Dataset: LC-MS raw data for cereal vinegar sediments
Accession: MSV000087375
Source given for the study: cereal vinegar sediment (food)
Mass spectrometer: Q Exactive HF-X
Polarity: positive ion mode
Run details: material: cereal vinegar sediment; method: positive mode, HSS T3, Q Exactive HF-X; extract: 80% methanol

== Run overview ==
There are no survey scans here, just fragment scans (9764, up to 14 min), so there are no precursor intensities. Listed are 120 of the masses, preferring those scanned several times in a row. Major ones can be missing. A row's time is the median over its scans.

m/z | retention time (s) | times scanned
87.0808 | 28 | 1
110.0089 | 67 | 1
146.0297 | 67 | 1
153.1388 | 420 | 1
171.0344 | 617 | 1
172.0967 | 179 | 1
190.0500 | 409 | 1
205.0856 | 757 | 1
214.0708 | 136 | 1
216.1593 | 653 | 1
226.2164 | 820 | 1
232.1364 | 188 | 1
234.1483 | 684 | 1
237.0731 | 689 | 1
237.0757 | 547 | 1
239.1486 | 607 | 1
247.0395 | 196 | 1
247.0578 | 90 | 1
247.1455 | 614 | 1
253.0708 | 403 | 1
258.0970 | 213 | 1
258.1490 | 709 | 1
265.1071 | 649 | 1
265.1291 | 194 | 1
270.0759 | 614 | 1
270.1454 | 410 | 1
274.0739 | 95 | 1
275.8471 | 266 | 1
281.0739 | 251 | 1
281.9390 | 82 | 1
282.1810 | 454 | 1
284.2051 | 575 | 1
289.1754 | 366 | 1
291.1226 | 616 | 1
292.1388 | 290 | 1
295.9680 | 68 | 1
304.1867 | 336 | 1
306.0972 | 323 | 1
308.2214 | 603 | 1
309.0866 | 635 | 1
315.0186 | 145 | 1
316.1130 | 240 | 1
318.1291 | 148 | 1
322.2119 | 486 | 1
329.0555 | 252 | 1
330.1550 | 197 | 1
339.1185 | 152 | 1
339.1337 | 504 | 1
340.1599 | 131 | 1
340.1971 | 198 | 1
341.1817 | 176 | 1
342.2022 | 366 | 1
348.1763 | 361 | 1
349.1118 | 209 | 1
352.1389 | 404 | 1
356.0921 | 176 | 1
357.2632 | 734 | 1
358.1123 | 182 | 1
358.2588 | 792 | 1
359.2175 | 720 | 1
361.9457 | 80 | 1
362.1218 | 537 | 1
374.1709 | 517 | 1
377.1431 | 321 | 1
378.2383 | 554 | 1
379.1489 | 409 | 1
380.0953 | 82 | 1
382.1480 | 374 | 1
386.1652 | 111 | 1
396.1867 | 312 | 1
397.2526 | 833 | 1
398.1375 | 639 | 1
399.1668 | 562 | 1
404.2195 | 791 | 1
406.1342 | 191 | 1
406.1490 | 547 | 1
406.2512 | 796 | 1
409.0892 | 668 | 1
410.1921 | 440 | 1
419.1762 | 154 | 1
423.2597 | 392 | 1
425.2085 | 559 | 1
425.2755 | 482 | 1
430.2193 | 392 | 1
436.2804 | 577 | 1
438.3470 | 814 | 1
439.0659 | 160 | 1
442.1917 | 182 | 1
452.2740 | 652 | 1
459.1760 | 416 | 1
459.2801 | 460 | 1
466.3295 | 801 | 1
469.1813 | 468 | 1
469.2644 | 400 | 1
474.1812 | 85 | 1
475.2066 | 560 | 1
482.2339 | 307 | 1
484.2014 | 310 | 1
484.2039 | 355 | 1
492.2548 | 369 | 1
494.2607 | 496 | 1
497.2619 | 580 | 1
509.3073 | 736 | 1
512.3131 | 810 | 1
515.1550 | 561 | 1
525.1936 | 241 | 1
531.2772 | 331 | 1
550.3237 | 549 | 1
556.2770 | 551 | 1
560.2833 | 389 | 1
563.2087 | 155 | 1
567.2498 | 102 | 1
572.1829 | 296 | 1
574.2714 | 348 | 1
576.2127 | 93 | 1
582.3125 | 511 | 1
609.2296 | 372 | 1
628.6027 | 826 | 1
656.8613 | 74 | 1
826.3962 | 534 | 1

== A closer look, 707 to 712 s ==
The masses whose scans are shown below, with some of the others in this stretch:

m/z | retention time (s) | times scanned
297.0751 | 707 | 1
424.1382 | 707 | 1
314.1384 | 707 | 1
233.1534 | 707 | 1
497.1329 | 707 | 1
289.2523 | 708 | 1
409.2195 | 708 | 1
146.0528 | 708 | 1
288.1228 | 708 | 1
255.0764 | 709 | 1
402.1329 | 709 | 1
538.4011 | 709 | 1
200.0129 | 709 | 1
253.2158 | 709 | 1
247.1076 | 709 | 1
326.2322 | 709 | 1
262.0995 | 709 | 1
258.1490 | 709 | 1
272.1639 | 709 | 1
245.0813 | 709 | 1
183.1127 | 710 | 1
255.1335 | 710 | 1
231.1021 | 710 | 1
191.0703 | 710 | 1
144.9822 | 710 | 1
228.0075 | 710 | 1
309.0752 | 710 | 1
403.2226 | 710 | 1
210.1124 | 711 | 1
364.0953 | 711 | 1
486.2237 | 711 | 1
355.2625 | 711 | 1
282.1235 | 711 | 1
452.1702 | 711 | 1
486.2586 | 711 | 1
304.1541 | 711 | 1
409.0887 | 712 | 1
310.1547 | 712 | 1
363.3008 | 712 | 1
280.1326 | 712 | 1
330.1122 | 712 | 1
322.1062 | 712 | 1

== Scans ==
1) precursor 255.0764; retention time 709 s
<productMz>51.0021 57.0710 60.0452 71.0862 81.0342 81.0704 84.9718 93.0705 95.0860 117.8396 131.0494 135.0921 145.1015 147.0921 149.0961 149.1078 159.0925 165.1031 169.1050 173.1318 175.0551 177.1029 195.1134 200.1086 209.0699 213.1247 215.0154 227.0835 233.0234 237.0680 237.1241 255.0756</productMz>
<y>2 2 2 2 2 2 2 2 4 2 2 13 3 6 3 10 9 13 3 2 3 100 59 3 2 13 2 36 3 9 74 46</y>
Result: Ion formula probably C14H11N2O3+. This spectrum alone may not be enough to confirm it. Much of the strong signal is not assigned to this ion.

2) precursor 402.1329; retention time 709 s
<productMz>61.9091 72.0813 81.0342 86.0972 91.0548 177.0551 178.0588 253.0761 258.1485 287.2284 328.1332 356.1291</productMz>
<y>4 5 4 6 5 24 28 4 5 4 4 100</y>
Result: Precursor loses CH2O2 to 356.1291. Ranked ion formulas (unconfirmed): C16H24N3O7S+ 0.87. The first would be C16H23N3O7S as [M+H]+. Assuming C16H24N3O7S+: assigned ions: 356.1291 C15H22N3O5S+, 328.1332 C14H22N3O4S+, 253.0761 C9H17O6S+, 177.0551 C10H9O3+, 91.0548 C7H7+, 86.0972 C5H12N+, 72.0813 C4H10N+.

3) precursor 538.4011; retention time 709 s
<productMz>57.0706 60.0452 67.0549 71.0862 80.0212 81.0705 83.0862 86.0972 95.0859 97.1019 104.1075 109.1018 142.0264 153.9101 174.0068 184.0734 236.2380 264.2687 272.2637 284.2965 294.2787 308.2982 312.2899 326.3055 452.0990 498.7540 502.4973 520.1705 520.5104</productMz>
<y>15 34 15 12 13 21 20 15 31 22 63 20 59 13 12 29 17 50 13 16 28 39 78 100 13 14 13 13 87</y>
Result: By mass alone: 109.1018 C8H13+, 104.1075 C5H14NO+, 97.1019 C7H13+, 95.0859 C7H11+, 86.0972 C5H12N+, 83.0862 C6H11+, 81.0705 C6H9+, 71.0862 C5H11+, 67.0549 C5H7+, 60.0452 C2H6NO+, 57.0706 C4H9+. Commonly read as 104.1075 (choline), though other structures fit.

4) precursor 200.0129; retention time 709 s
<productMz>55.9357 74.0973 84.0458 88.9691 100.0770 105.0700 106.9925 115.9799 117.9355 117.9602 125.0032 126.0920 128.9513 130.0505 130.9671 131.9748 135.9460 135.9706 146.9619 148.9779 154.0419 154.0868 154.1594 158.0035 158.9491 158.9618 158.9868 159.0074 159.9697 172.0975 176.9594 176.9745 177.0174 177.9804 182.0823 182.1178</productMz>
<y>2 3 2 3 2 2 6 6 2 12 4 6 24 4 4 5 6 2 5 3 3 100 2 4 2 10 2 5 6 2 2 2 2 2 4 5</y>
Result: Unknown.

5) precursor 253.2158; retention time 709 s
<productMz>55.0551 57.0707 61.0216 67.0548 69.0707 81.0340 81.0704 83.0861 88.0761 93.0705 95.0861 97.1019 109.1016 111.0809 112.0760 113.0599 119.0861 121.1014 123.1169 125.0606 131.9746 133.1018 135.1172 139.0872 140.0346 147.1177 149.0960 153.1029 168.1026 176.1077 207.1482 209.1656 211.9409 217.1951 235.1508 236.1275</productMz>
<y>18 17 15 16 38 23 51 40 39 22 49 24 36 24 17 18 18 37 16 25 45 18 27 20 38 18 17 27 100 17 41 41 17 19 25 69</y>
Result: Ion formula probably C16H29O2+. This spectrum alone may not be enough to confirm it.

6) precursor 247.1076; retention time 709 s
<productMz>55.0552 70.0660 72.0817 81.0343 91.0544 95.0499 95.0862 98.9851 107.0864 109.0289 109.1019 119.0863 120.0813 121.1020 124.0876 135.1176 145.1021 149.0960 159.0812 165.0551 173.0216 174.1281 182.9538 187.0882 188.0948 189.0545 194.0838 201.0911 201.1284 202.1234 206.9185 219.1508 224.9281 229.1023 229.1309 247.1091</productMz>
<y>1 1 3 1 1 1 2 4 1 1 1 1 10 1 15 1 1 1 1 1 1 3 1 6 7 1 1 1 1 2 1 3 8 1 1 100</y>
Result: Precursor loses C2H4O2 to 187.0882. By mass alone: 145.1021 C11H13+, 124.0876 C6H10N3+, 121.1020 C9H13+, 120.0813 C8H10N+, 119.0863 C9H11+, 109.1019 C8H13+, 109.0289 C6H5O2+, 107.0864 C8H11+, 95.0862 C7H11+, 95.0499 C6H7O+, 91.0544 C7H7+, 72.0817 C4H10N+. Commonly read as 120.0813 (phenylalanine immonium), though other structures fit.

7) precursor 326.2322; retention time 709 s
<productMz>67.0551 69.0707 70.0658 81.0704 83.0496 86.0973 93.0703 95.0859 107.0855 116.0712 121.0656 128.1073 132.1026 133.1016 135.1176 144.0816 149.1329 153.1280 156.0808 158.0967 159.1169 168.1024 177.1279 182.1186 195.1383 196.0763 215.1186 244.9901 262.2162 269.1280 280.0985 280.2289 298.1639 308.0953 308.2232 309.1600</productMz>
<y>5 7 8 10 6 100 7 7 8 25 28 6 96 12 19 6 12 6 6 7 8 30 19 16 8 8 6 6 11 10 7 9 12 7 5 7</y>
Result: Likely formula C18H31NO4 ([M+H]+, ion C18H32NO4+). Likely class: Carboxylic acids and derivatives.
Assigned peaks: 308.2232 C18H30NO3+ loss of H2O; 280.2289 C17H30NO2+ loss of CH2O2; 195.1383 C12H19O2+; 182.1186 C10H16NO2+; 177.1279 C12H17O+; 168.1024 C9H14NO2+; 159.1169 C12H15+; 158.0967 C11H12N+; 156.0808 C11H10N+; 153.1280 C10H17O+; 149.1329 C11H17+; 144.0816 C10H10N+; 135.1176 C10H15+; 133.1016 C10H13+; 132.1026 C6H14NO2+; 128.1073 C7H14NO+; 121.0656 C8H9O+; 116.0712 C5H10NO2+; 107.0855 C8H11+; 95.0859 C7H11+; 93.0703 C7H9+; 86.0973 C5H12N+; 83.0496 C5H7O+; 81.0704 C6H9+; 70.0658 C4H8N+; 69.0707 C5H9+; 67.0551 C5H7+

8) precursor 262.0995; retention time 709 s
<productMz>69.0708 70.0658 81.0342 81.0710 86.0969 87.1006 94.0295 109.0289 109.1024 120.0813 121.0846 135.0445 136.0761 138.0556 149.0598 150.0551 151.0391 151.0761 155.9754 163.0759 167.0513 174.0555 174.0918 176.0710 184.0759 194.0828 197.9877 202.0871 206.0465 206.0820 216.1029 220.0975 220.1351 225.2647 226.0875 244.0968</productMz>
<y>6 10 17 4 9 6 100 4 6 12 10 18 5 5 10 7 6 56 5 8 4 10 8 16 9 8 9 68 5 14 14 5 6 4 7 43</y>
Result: By mass alone: 136.0761 C8H10NO+, 120.0813 C8H10N+, 94.0295 C5H4NO+, 81.0342 C5H5O+, 70.0658 C4H8N+.

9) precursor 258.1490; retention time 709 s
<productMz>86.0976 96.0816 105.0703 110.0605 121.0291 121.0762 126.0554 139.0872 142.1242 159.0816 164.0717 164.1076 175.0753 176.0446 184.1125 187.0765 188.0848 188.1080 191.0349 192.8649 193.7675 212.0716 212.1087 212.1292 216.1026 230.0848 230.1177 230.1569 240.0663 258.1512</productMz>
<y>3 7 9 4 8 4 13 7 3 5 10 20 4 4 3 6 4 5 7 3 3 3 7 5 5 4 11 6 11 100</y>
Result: Ion formula probably C16H20NO2+.
Assigned peaks: 258.1512 precursor; 230.1177 C14H16NO2+ loss of C2H4; 216.1026 C13H14NO2+ loss of C3H6; 212.1087 C14H14NO+ loss of C2H6O; 188.1080 C12H14NO+ loss of C4H6O; 188.0848 C12H12O2+•; 187.0765 C12H11O2+ loss of C4H9N; 184.1125 C13H14N+ loss of C3H6O2; 175.0753 C11H11O2+ loss of C5H9N; 164.1076 C10H14NO+ loss of C6H6O; 164.0717 C9H10NO2+ loss of C7H10; 159.0816 C11H11O+ loss of C5H9NO; 142.1242 C8H16NO+; 126.0554 C6H8NO2+; 121.0291 C7H5O2+; 110.0605 C6H8NO+; 105.0703 C8H9+; 96.0816 C6H10N+; 86.0976 C5H12N+

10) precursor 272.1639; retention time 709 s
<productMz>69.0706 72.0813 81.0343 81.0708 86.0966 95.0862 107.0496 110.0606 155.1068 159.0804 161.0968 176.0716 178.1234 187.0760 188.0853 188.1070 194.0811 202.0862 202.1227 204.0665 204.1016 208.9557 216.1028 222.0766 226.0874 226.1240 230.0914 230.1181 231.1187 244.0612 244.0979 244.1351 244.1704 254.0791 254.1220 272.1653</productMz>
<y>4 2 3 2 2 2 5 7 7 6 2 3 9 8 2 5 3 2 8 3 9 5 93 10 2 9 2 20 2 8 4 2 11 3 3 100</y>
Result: The ion is C17H22NO2+.
Assigned peaks: 272.1653 precursor; 244.1704 C16H22NO+ loss of CO; 230.1181 C14H16NO2+ loss of C3H6; 226.1240 C15H16NO+ loss of C2H6O; 216.1028 C13H14NO2+ loss of C4H8; 202.1227 C13H16NO+ loss of C4H6O; 188.1070 C12H14NO+ loss of C5H8O; 187.0760 C12H11O2+ loss of C5H11N; 178.1234 C11H16NO+ loss of C6H6O; 159.0804 C11H11O+; 155.1068 C9H15O2+; 110.0606 C6H8NO+; 107.0496 C7H7O+; 69.0706 C5H9+

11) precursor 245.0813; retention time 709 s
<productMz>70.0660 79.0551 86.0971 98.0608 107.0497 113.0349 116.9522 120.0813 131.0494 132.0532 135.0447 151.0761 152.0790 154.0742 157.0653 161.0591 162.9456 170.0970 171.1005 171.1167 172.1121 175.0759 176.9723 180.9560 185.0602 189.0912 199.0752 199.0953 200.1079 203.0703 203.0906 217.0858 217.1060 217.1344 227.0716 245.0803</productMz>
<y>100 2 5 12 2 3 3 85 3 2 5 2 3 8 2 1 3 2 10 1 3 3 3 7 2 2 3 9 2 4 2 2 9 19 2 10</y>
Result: By mass alone: 98.0608 C5H8NO+, 70.0660 C4H8N+. Commonly read as 70.0660 (proline immonium), though other structures fit.

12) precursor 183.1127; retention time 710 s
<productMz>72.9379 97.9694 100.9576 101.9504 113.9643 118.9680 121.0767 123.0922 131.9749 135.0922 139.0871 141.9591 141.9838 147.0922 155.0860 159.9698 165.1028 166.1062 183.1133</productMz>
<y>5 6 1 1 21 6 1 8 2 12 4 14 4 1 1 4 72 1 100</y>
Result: Ion formula probably C9H15N2O2+.
Assigned peaks: 183.1133 precursor; 165.1028 C9H13N2O+ loss of H2O; 139.0871 C7H11N2O+ loss of C2H4O; 135.0922 C8H11N2+ loss of CH4O2; 123.0922 C7H11N2+ loss of C2H4O2

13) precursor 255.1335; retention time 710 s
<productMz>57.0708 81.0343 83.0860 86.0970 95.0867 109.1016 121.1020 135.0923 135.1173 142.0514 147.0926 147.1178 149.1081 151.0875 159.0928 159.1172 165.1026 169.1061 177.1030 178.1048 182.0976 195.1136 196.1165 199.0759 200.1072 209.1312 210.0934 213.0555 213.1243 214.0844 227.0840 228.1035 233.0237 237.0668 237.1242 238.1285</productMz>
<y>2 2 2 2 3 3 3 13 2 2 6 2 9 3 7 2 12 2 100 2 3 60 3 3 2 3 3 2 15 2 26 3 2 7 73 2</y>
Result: Likely formula C12H18N2O4 ([M+H]+, ion C12H19N2O4+).
Assigned peaks: 237.1242 C12H17N2O3+ loss of H2O; 213.1243 C10H17N2O3+ loss of C2H2O; 195.1136 C10H15N2O2+ loss of C2H4O2; 177.1030 C10H13N2O+ loss of C2H6O3; 165.1026 C9H13N2O+ loss of C3H6O3; 159.0928 C10H11N2+; 149.1081 C9H13N2+; 147.0926 C9H11N2+; 135.0923 C8H11N2+

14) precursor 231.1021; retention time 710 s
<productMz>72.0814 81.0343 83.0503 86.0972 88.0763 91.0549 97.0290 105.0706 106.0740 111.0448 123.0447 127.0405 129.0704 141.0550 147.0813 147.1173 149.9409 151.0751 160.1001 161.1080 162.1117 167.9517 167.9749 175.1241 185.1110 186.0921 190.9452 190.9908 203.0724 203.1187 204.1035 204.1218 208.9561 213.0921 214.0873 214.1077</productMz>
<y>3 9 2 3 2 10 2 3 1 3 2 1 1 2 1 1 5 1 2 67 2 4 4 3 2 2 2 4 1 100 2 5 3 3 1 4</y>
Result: By mass alone: 161.1080 C10H13N2+, 91.0549 C7H7+, 81.0343 C5H5O+.

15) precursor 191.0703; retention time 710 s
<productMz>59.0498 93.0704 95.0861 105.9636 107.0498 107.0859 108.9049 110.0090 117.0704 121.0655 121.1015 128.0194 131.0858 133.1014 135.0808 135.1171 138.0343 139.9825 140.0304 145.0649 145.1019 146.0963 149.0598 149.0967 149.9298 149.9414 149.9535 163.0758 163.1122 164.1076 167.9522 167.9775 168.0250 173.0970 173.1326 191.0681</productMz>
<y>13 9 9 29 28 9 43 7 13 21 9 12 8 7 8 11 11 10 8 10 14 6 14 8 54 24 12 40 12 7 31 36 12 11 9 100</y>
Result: Precursor loses CO to 163.0758, C2H2O to 149.0598, CH2O2 to 145.0649, C2H2O3 to 117.0704. By mass alone: 135.0808 C9H11O+, 131.0858 C10H11+, 121.0655 C8H9O+, 117.0704 C9H9+, 107.0498 C7H7O+, 95.0861 C7H11+, 93.0704 C7H9+, 59.0498 C3H7O+.

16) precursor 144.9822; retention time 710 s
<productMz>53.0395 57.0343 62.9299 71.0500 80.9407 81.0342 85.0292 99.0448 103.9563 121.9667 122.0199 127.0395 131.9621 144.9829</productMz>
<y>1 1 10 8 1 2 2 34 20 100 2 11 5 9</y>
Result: Likely inorganic or metal-containing ion.

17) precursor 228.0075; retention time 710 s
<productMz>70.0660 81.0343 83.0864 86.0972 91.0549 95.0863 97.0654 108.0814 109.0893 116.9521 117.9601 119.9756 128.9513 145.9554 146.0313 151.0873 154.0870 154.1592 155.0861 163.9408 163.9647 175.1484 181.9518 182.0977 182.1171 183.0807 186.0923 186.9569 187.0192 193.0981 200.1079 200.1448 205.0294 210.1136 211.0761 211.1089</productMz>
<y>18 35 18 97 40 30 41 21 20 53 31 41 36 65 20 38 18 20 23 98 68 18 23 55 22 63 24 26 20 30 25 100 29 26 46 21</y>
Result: By mass alone: 91.0549 C7H7+, 81.0343 C5H5O+. Commonly read as 91.0549 (benzyl or tropylium), though other structures fit.

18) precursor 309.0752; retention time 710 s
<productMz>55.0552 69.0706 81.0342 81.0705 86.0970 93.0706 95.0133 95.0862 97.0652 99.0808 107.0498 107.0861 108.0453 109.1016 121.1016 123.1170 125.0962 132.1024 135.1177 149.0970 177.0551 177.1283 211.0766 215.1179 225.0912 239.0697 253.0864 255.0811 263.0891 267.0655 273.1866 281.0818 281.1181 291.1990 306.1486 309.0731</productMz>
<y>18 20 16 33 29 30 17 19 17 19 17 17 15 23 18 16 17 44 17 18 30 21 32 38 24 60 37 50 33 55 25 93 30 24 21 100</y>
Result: Precursor loses CO to 281.0818, C2H2O to 267.0655. By mass alone: 149.0970 C10H13O+, 132.1024 C6H14NO2+, 123.1170 C9H15+, 121.1016 C9H13+, 109.1016 C8H13+, 108.0453 C6H6NO+, 107.0861 C8H11+, 107.0498 C7H7O+, 99.0808 C6H11O+, 97.0652 C6H9O+, 95.0862 C7H11+, 95.0133 C5H3O2+, 93.0706 C7H9+, 86.0970 C5H12N+, 81.0705 C6H9+, 81.0342 C5H5O+, 69.0706 C5H9+. Commonly read as 86.0970 (leucine or isoleucine immonium), though other structures fit.

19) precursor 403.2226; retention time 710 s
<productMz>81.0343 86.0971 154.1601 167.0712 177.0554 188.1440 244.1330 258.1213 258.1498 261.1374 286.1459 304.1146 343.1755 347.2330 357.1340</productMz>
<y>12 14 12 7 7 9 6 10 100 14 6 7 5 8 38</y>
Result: By mass alone: 167.0712 C9H11O3+, 154.1601 C10H20N+, 86.0971 C5H12N+, 81.0343 C5H5O+.

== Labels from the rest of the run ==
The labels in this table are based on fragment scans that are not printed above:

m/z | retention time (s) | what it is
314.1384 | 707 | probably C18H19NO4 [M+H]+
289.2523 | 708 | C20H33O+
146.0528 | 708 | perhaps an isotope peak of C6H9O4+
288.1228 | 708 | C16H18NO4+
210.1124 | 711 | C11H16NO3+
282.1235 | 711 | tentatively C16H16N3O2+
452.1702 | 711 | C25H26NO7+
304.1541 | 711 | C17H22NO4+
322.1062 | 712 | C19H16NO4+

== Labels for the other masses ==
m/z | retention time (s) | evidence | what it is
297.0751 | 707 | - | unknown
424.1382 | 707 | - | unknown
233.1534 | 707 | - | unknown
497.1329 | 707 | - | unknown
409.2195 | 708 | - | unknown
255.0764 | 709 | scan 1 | tentatively C14H11N2O3+ (the spectrum may be mixed)
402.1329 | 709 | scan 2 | unknown
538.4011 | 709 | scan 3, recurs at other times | unknown (perhaps background, or a peak's tail)
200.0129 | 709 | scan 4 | unknown
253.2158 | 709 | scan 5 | tentatively C16H29O2+
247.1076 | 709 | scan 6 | unknown
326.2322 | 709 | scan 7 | probably C18H31NO4 [M+H]+
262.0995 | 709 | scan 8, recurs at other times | unknown (perhaps background, or a peak's tail)
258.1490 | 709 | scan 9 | tentatively C16H20NO2+
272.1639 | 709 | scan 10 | C17H22NO2+
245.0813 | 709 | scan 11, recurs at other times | unknown (perhaps background, or a peak's tail)
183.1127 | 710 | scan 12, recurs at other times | tentatively C9H15N2O2+ (perhaps background, or a peak's tail)
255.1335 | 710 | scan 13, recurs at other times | probably C12H18N2O4 [M+H]+ (perhaps background, or a peak's tail)
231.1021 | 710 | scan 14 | unknown
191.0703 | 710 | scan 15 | unknown
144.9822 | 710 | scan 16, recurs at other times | probably an inorganic or metal-containing ion (perhaps background, or a peak's tail)
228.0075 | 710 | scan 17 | unknown
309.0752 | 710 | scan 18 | unknown
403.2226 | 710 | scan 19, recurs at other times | unknown (perhaps background, or a peak's tail)
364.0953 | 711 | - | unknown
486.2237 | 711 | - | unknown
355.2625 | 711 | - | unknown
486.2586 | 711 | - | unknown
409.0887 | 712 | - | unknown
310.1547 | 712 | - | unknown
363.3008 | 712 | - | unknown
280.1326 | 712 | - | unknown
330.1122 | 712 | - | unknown